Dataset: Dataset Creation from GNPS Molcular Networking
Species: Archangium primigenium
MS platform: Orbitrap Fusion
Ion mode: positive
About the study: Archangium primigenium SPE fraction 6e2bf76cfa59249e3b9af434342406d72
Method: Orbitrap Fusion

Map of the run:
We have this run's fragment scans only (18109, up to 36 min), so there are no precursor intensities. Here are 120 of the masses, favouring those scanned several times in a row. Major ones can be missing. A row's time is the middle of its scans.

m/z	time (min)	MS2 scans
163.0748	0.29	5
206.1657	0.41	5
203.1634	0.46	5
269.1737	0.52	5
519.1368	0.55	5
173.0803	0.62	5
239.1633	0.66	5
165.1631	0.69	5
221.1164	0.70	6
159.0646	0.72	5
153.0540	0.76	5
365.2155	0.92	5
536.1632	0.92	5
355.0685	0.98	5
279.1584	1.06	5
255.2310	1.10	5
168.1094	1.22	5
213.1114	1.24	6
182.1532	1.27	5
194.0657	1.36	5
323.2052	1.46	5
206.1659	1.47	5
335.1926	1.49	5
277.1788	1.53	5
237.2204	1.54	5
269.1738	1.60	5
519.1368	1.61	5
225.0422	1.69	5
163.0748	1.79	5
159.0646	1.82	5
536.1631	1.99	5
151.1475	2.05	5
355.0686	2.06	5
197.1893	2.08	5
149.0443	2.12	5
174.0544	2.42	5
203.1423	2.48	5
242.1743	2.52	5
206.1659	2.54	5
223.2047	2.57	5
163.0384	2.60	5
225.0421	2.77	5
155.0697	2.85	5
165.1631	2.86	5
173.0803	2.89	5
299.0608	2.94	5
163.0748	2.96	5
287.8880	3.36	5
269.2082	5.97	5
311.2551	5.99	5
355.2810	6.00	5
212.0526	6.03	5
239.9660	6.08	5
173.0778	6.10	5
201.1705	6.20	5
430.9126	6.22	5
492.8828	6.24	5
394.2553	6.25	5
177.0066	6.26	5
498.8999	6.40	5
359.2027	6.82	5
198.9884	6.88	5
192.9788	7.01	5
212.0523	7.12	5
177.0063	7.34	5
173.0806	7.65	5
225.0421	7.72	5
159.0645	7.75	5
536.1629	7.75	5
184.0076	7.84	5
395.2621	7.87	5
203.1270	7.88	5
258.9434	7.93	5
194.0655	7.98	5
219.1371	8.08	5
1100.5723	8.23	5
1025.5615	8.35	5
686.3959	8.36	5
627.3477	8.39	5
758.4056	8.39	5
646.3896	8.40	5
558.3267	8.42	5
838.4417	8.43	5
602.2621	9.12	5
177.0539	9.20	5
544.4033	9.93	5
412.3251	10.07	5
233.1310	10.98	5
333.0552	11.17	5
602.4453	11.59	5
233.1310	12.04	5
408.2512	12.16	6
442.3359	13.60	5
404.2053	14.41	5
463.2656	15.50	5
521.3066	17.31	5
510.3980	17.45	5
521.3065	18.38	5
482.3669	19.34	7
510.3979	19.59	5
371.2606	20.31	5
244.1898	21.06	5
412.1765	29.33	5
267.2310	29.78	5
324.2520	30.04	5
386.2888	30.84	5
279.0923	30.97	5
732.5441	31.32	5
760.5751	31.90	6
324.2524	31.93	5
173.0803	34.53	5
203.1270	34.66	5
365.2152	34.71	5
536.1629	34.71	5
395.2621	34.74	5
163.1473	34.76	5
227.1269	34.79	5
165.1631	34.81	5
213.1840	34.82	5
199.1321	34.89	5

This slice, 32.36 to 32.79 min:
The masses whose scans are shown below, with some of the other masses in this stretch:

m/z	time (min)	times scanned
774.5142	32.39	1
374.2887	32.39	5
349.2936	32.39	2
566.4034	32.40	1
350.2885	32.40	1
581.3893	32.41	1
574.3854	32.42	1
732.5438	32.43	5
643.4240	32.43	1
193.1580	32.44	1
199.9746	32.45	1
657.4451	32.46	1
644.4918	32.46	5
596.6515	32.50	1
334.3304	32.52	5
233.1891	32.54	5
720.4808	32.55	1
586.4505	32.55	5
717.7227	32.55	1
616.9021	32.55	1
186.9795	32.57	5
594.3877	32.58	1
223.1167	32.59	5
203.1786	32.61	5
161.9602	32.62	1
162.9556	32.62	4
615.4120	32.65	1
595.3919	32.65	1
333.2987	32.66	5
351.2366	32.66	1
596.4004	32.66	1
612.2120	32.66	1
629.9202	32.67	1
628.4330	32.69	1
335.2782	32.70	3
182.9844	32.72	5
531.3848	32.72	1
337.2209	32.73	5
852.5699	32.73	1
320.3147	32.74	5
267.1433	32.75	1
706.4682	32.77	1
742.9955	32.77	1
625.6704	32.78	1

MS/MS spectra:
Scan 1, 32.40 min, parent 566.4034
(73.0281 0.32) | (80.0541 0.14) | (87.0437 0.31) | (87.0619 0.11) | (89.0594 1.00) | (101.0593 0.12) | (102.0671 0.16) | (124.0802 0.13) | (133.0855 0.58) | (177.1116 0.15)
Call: Ranked ion formulas (unconfirmed): C32H56NO7+, score 0.59. Assuming C32H56NO7+: assigned ions: 101.0593 C5H9O2+, 87.0437 C4H7O2+, 73.0281 C3H5O2+.

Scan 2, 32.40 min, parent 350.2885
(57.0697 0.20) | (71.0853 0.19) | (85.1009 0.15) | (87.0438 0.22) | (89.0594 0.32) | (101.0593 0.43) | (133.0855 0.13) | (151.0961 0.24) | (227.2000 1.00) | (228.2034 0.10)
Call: C18H40NO5+; most likely C18H36O5 as [M+NH4]+. No structure assigned. (p = 0.91).
Assigned peaks:
  m/z 151.0961 C6H15O4+
  m/z 101.0593 C5H9O2+
  m/z 87.0438 C4H7O2+
  m/z 85.1009 C6H13+
  m/z 71.0853 C5H11+
  m/z 57.0697 C4H9+
Chance of each structure for C18H36O5 [M+NH4]+:
  0.23 2-[2-(2-hydroxyethoxy)ethoxy]ethyl dodecanoate, CCCCCCCCCCCC(=O)OCCOCCOCCO
  0.77 something else

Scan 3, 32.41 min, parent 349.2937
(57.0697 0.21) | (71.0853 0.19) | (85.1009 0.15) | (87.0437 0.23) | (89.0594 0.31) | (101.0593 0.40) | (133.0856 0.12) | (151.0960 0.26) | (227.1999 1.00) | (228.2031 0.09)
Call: Tentative composition C19H41O5+. (p = 0.84). Likely class: Organooxygen compounds.
Assigned peaks:
  m/z 151.0960 C6H15O4+
  m/z 101.0593 C5H9O2+
  m/z 87.0437 C4H7O2+
  m/z 85.1009 C6H13+
  m/z 71.0853 C5H11+
  m/z 57.0697 C4H9+

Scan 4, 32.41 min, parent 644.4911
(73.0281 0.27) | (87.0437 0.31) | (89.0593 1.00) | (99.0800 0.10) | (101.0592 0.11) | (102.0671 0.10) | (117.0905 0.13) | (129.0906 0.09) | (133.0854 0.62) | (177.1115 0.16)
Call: Tentative composition C32H70NO11+. (p = 0.71).
Assigned peaks:
  m/z 177.1115 C8H17O4+
  m/z 129.0906 C7H13O2+
  m/z 117.0905 C6H13O2+
  m/z 101.0592 C5H9O2+
  m/z 99.0800 C6H11O+
  m/z 89.0593 C4H9O2+
  m/z 87.0437 C4H7O2+
  m/z 73.0281 C3H5O2+

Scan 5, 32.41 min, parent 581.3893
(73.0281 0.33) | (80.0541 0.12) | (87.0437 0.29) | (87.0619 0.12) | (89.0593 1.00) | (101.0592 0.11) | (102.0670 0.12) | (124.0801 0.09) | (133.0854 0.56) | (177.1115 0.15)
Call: Ranked ion formulas (unconfirmed): C30H53N4O7+, score 0.16. By mass alone: 101.0592 C5H9O2+, 89.0593 C4H9O2+, 87.0437 C4H7O2+, 73.0281 C3H5O2+. Commonly read as 89.0593 (polyethylene glycol unit), though other structures fit.

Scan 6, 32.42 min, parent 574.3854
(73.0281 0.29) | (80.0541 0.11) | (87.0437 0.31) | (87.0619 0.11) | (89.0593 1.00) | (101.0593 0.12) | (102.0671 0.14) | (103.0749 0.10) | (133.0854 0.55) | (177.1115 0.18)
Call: Ranked ion formulas (unconfirmed): C30H57NO7P+, score 0.27. By mass alone: 103.0749 C5H11O2+, 101.0593 C5H9O2+, 89.0593 C4H9O2+, 87.0437 C4H7O2+, 73.0281 C3H5O2+. Commonly read as 89.0593 (polyethylene glycol unit), though other structures fit.

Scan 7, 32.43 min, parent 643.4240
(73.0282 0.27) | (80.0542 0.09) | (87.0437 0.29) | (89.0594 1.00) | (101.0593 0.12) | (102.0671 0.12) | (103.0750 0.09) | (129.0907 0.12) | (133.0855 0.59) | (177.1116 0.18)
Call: Tentative composition C31H63O13+. (p = 0.59).
Assigned peaks:
  m/z 177.1116 C8H17O4+
  m/z 129.0907 C7H13O2+
  m/z 103.0750 C5H11O2+
  m/z 101.0593 C5H9O2+
  m/z 89.0594 C4H9O2+
  m/z 87.0437 C4H7O2+
  m/z 73.0282 C3H5O2+

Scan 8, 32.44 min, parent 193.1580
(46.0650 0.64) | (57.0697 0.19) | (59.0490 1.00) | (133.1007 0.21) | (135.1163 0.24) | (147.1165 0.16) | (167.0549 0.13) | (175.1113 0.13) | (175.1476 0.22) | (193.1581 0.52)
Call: C13H21O+; most likely C13H20O as [M+H]+. No structure assigned. (p = 0.80).
Assigned peaks:
  m/z 193.1581 precursor
  m/z 175.1476 C13H19+ (H2O lost)
  m/z 147.1165 C11H15+ (C2H6O lost)
  m/z 135.1163 C10H15+ (C3H6O lost)
  m/z 59.0490 C3H7O+
  m/z 57.0697 C4H9+

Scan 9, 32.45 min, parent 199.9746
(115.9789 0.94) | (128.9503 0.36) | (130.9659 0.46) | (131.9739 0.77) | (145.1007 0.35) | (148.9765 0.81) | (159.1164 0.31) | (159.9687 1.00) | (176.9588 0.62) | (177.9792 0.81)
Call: Reads as inorganic or metal-containing ion. (p = 0.80)

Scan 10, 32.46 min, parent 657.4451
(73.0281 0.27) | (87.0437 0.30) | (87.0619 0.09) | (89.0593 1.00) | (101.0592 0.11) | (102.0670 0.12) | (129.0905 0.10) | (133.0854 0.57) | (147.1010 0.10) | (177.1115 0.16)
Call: By mass alone: 147.1010 C7H15O3+, 129.0905 C7H13O2+, 101.0592 C5H9O2+, 89.0593 C4H9O2+, 87.0437 C4H7O2+, 73.0281 C3H5O2+. Commonly read as 89.0593 (polyethylene glycol unit), though other structures fit.

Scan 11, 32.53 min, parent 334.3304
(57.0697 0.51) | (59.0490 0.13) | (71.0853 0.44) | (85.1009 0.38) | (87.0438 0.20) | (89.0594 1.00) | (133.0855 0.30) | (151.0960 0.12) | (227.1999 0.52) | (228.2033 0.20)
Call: C19H44NO3+; most likely C19H40O3 as [M+NH4]+. No structure assigned. (p = 0.80).
Assigned peaks:
  m/z 87.0438 C4H7O2+
  m/z 85.1009 C6H13+
  m/z 71.0853 C5H11+
  m/z 59.0490 C3H7O+
  m/z 57.0697 C4H9+
Chance of each structure for C19H40O3 [M+NH4]+:
  0.46 2-(2-pentadecoxyethoxy)ethanol, CCCCCCCCCCCCCCCOCCOCCO
  0.54 something else

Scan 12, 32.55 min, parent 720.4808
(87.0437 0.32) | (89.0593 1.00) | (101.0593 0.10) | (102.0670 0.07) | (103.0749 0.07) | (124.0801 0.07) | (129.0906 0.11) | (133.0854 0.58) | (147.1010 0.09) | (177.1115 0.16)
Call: By mass alone: 147.1010 C7H15O3+, 129.0906 C7H13O2+, 103.0749 C5H11O2+, 101.0593 C5H9O2+, 89.0593 C4H9O2+, 87.0437 C4H7O2+. Commonly read as 89.0593 (polyethylene glycol unit), though other structures fit.

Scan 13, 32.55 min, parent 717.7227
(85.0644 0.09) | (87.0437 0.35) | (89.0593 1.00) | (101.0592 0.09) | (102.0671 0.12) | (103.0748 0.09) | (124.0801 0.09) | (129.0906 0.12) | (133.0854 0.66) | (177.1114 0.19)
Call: By mass alone: 129.0906 C7H13O2+, 103.0748 C5H11O2+, 101.0592 C5H9O2+, 89.0593 C4H9O2+, 87.0437 C4H7O2+, 85.0644 C5H9O+. Commonly read as 89.0593 (polyethylene glycol unit), though other structures fit.

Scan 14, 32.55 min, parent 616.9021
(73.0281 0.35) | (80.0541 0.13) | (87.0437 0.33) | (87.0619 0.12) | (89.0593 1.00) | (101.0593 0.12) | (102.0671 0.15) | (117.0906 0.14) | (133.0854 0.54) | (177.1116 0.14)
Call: By mass alone: 117.0906 C6H13O2+, 101.0593 C5H9O2+, 89.0593 C4H9O2+, 87.0437 C4H7O2+, 73.0281 C3H5O2+. Commonly read as 89.0593 (polyethylene glycol unit), though other structures fit.

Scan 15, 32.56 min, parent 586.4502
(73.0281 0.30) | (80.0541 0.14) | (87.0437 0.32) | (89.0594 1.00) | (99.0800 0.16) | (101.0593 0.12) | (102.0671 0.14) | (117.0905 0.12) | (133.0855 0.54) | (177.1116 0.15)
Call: Tentative composition C29H64NO10+. (p = 0.52).
Assigned peaks:
  m/z 177.1116 C8H17O4+
  m/z 117.0905 C6H13O2+
  m/z 101.0593 C5H9O2+
  m/z 99.0800 C6H11O+
  m/z 89.0594 C4H9O2+
  m/z 87.0437 C4H7O2+
  m/z 73.0281 C3H5O2+

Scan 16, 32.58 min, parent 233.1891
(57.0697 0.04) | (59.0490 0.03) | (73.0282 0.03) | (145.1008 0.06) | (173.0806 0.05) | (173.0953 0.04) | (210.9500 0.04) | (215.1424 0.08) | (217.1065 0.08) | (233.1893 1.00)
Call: Tentative composition C16H25O+. This spectrum alone may not be enough to confirm it. (p = 0.84).
Assigned peaks:
  m/z 233.1893 precursor
  m/z 145.1008 C11H13+ (C5H12O lost)
  m/z 59.0490 C3H7O+
  m/z 57.0697 C4H9+

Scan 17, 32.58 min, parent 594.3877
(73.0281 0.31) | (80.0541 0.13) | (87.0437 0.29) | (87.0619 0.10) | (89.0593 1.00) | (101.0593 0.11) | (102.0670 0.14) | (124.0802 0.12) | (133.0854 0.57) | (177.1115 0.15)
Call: By mass alone: 101.0593 C5H9O2+, 89.0593 C4H9O2+, 87.0437 C4H7O2+, 73.0281 C3H5O2+. Commonly read as 89.0593 (polyethylene glycol unit), though other structures fit.

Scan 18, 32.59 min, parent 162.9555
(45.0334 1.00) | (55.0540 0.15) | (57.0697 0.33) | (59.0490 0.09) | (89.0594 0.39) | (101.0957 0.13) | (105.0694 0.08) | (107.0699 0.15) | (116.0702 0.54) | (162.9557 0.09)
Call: Not annotated.

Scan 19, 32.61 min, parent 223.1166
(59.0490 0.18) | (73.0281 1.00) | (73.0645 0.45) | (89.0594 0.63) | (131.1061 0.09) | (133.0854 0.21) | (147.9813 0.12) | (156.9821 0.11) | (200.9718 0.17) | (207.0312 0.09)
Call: Tentatively 2-[2-[2-(2-hydroxyethoxy)ethoxy]ethoxy]ethyl formate, O=COCCOCCOCCOCCO (C9H18O6, [M+H]+). (p = 0.50).
Assigned peaks:
  m/z 131.1061 C7H15O2+ (C2H4O4 lost)
  m/z 89.0594 C4H9O2+
  m/z 73.0645 C4H9O+
  m/z 73.0281 C3H5O2+
  m/z 59.0490 C3H7O+
Chance of each structure for C9H18O6 [M+H]+:
  0.50 2-[2-[2-(2-hydroxyethoxy)ethoxy]ethoxy]ethyl formate, O=COCCOCCOCCOCCO
  0.50 something else

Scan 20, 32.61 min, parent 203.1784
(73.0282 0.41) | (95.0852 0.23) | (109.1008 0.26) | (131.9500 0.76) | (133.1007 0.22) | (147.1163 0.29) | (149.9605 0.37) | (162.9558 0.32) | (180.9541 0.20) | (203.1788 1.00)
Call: Ion formula C15H23+; adduct and structure open. Some main peaks are unassigned, so the spectrum may be mixed.

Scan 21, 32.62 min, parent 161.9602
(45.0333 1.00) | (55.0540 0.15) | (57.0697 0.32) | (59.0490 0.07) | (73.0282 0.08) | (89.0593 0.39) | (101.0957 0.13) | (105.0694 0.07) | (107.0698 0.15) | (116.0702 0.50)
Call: No confident match or formula.

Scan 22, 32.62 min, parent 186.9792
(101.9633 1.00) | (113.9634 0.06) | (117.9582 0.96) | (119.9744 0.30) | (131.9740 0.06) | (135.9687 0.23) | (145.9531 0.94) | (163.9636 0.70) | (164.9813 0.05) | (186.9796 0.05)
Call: Reads as inorganic or metal-containing ion. (p = 0.80)

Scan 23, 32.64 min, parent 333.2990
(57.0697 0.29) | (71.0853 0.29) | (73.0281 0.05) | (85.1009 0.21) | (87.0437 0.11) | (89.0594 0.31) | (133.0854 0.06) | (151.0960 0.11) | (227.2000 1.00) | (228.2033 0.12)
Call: Ion formula C19H41O4+; adduct and structure open. (p = 0.98). Likely class: Organooxygen compounds.
Assigned peaks:
  m/z 151.0960 C6H15O4+
  m/z 87.0437 C4H7O2+
  m/z 85.1009 C6H13+
  m/z 73.0281 C3H5O2+
  m/z 71.0853 C5H11+
  m/z 57.0697 C4H9+

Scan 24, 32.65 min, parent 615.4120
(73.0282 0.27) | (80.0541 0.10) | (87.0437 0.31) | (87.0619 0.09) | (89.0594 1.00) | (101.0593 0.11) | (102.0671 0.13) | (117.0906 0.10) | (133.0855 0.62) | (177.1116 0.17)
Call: By mass alone: 117.0906 C6H13O2+, 101.0593 C5H9O2+, 89.0594 C4H9O2+, 87.0437 C4H7O2+, 73.0282 C3H5O2+. Commonly read as 89.0594 (polyethylene glycol unit), though other structures fit.

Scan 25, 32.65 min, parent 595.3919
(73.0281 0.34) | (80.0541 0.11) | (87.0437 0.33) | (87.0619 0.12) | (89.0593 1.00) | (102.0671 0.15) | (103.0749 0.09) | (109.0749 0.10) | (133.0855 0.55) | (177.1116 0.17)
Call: By mass alone: 103.0749 C5H11O2+, 89.0593 C4H9O2+, 87.0437 C4H7O2+, 73.0281 C3H5O2+. Commonly read as 89.0593 (polyethylene glycol unit), though other structures fit.

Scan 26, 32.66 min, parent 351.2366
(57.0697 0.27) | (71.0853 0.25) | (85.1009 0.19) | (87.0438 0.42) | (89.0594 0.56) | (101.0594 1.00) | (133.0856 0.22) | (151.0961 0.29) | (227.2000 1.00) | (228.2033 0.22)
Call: C17H35O7+; most likely C17H34O7 as [M+H]+. No structure assigned. (p = 0.88).
Assigned peaks:
  m/z 227.2000 C14H27O2+
  m/z 151.0961 C6H15O4+
  m/z 101.0594 C5H9O2+
  m/z 89.0594 C4H9O2+
  m/z 87.0438 C4H7O2+
  m/z 85.1009 C6H13+
  m/z 71.0853 C5H11+
  m/z 57.0697 C4H9+

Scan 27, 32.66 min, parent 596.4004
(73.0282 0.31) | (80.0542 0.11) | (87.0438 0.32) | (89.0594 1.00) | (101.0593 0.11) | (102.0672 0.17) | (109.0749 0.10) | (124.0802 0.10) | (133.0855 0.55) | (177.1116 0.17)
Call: By mass alone: 101.0593 C5H9O2+, 89.0594 C4H9O2+, 87.0438 C4H7O2+, 73.0282 C3H5O2+. Commonly read as 89.0594 (polyethylene glycol unit), though other structures fit.

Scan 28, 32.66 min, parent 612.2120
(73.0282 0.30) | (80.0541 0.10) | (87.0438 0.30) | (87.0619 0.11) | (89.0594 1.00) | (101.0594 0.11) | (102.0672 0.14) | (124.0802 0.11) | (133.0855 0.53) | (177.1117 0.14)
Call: Ranked ion formulas (unconfirmed): C24H38NO17+, score 0.62. Assuming C24H38NO17+: fragments: 177.1117 C8H17O4+, 101.0594 C5H9O2+, 89.0594 C4H9O2+, 87.0438 C4H7O2+, 73.0282 C3H5O2+.

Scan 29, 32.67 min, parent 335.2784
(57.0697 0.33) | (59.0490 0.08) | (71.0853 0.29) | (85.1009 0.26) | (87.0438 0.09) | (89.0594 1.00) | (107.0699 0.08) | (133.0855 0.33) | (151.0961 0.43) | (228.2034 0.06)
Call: Tentatively 2-[2-[2-(2-decoxyethoxy)ethoxy]ethoxy]ethanol, CCCCCCCCCCOCCOCCOCCOCCO or a related isomer (C18H38O5, [M+H]+). (p = 0.68). Likely class: Organooxygen compounds.
Assigned peaks:
  m/z 151.0961 C6H15O4+
  m/z 107.0699 C4H11O3+
  m/z 87.0438 C4H7O2+
  m/z 85.1009 C6H13+
  m/z 71.0853 C5H11+
  m/z 59.0490 C3H7O+
  m/z 57.0697 C4H9+

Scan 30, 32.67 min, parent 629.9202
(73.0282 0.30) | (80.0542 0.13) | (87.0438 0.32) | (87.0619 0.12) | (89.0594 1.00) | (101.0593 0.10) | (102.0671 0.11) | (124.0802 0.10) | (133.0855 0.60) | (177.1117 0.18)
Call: By mass alone: 101.0593 C5H9O2+, 89.0594 C4H9O2+, 87.0438 C4H7O2+, 73.0282 C3H5O2+. Commonly read as 89.0594 (polyethylene glycol unit), though other structures fit.

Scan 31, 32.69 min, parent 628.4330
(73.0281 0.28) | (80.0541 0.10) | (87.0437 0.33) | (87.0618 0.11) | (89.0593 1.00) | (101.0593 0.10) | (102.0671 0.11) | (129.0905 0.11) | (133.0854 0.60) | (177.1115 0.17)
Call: By mass alone: 129.0905 C7H13O2+, 101.0593 C5H9O2+, 89.0593 C4H9O2+, 87.0437 C4H7O2+, 73.0281 C3H5O2+. Commonly read as 89.0593 (polyethylene glycol unit), though other structures fit.

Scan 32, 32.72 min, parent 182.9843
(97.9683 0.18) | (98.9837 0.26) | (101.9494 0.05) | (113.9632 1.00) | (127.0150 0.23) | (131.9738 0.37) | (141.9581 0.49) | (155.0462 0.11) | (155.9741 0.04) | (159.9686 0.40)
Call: Probably not a sample metabolite as such: iron adduct ion, FeC5H7N2O2+. (p = 0.93)

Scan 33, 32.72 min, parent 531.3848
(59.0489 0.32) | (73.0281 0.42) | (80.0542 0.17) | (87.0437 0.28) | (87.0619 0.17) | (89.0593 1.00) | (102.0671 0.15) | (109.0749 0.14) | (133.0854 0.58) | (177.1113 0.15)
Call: By mass alone: 89.0593 C4H9O2+, 87.0437 C4H7O2+, 73.0281 C3H5O2+, 59.0489 C3H7O+. Commonly read as 89.0593 (polyethylene glycol unit), though other structures fit.

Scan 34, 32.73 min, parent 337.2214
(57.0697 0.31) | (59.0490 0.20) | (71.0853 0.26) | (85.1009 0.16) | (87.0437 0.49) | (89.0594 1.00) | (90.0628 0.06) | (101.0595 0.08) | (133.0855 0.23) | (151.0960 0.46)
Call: C16H33O7+; most likely C16H32O7 as [M+H]+. No structure assigned. (p = 0.88).
Assigned peaks:
  m/z 151.0960 C6H15O4+
  m/z 101.0595 C5H9O2+
  m/z 89.0594 C4H9O2+
  m/z 87.0437 C4H7O2+
  m/z 85.1009 C6H13+
  m/z 71.0853 C5H11+
  m/z 59.0490 C3H7O+
  m/z 57.0697 C4H9+

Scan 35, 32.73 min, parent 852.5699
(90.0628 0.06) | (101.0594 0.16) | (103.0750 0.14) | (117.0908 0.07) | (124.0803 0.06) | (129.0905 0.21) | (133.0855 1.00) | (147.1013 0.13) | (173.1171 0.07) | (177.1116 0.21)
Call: By mass alone: 173.1171 C9H17O3+, 147.1013 C7H15O3+, 129.0905 C7H13O2+, 117.0908 C6H13O2+, 103.0750 C5H11O2+, 101.0594 C5H9O2+.

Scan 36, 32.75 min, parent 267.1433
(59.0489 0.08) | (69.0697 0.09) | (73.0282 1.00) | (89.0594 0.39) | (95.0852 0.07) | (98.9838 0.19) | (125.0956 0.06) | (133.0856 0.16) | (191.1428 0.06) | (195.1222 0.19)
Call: C11H23O7+; most likely C11H22O7 as [M+H]+. No structure assigned. (p = 0.81).
Assigned peaks:
  m/z 195.1222 C8H19O5+ (C3H4O2 lost)
  m/z 125.0956 C8H13O+
  m/z 95.0852 C7H11+
  m/z 89.0594 C4H9O2+
  m/z 73.0282 C3H5O2+
  m/z 69.0697 C5H9+
  m/z 59.0489 C3H7O+

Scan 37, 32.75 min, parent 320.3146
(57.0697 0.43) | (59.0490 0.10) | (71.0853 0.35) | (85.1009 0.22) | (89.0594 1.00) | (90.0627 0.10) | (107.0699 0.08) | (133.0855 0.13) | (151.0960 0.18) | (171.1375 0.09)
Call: Tentative composition C18H42NO3+. (p = 0.70).
Assigned peaks:
  m/z 171.1375 C10H19O2+
  m/z 107.0699 C4H11O3+
  m/z 85.1009 C6H13+
  m/z 71.0853 C5H11+
  m/z 59.0490 C3H7O+
  m/z 57.0697 C4H9+
Chance of each structure for C18H38O3 [M+NH4]+:
  0.23 2-(2-tetradecoxyethoxy)ethanol, CCCCCCCCCCCCCCOCCOCCO
  0.77 something else

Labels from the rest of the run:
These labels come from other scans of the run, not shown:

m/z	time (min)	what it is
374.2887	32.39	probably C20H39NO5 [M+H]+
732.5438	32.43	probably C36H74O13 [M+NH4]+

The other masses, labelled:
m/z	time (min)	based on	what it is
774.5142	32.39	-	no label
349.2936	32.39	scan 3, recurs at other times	tentatively C19H41O5+ (perhaps background, or a peak's tail)
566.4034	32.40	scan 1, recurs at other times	no label (perhaps background, or a peak's tail)
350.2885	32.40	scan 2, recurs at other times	probably C18H36O5 [M+NH4]+ (perhaps background, or a peak's tail)
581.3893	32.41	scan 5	no label
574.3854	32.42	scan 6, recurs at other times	no label (perhaps background, or a peak's tail)
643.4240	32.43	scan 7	tentatively C31H63O13+
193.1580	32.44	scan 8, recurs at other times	probably C13H20O [M+H]+ (perhaps background, or a peak's tail)
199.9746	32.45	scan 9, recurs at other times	probably an inorganic or metal-containing ion (perhaps background, or a peak's tail)
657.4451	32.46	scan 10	no label
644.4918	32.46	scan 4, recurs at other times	tentatively C32H70NO11+ (perhaps background, or a peak's tail)
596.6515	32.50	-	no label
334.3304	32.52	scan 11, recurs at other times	probably C19H40O3 [M+NH4]+ (perhaps background, or a peak's tail)
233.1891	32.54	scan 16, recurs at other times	tentatively C16H25O+ (perhaps background, or a peak's tail)
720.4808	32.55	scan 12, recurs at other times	no label (perhaps background, or a peak's tail)
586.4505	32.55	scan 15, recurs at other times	tentatively C29H64NO10+ (perhaps background, or a peak's tail)
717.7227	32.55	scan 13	no label
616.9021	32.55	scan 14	no label
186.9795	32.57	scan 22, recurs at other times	probably an inorganic or metal-containing ion (perhaps background, or a peak's tail)
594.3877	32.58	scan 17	no label
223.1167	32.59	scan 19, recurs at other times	tentatively 2-[2-[2-(2-hydroxyethoxy)ethoxy]ethoxy]ethyl formate, C9H18O6 [M+H]+, usually a lab contaminant (perhaps background, or a peak's tail)
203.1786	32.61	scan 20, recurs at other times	probably C15H23+ (the spectrum may be mixed) (perhaps background, or a peak's tail)
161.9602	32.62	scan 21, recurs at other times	no label (perhaps background, or a peak's tail)
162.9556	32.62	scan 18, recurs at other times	no label (perhaps background, or a peak's tail)
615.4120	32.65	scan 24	no label
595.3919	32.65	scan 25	no label
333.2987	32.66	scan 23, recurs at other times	C19H41O4+ (perhaps background, or a peak's tail)
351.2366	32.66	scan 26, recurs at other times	probably C17H34O7 [M+H]+ (perhaps background, or a peak's tail)
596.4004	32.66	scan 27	no label
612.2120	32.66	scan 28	no label
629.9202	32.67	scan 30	no label
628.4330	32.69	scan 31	no label
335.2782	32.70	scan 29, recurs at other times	tentatively 2-[2-[2-(2-decoxyethoxy)ethoxy]ethoxy]ethanol or an isomer, C18H38O5 [M+H]+, usually a lab contaminant (perhaps background, or a peak's tail)
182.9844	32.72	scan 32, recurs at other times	probably an iron adduct ion (perhaps background, or a peak's tail)
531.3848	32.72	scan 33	no label
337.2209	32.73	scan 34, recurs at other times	probably C16H32O7 [M+H]+ (perhaps background, or a peak's tail)
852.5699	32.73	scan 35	no label
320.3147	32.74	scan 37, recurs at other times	tentatively C18H42NO3+ (perhaps background, or a peak's tail)
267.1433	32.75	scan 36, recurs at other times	probably C11H22O7 [M+H]+ (perhaps background, or a peak's tail)
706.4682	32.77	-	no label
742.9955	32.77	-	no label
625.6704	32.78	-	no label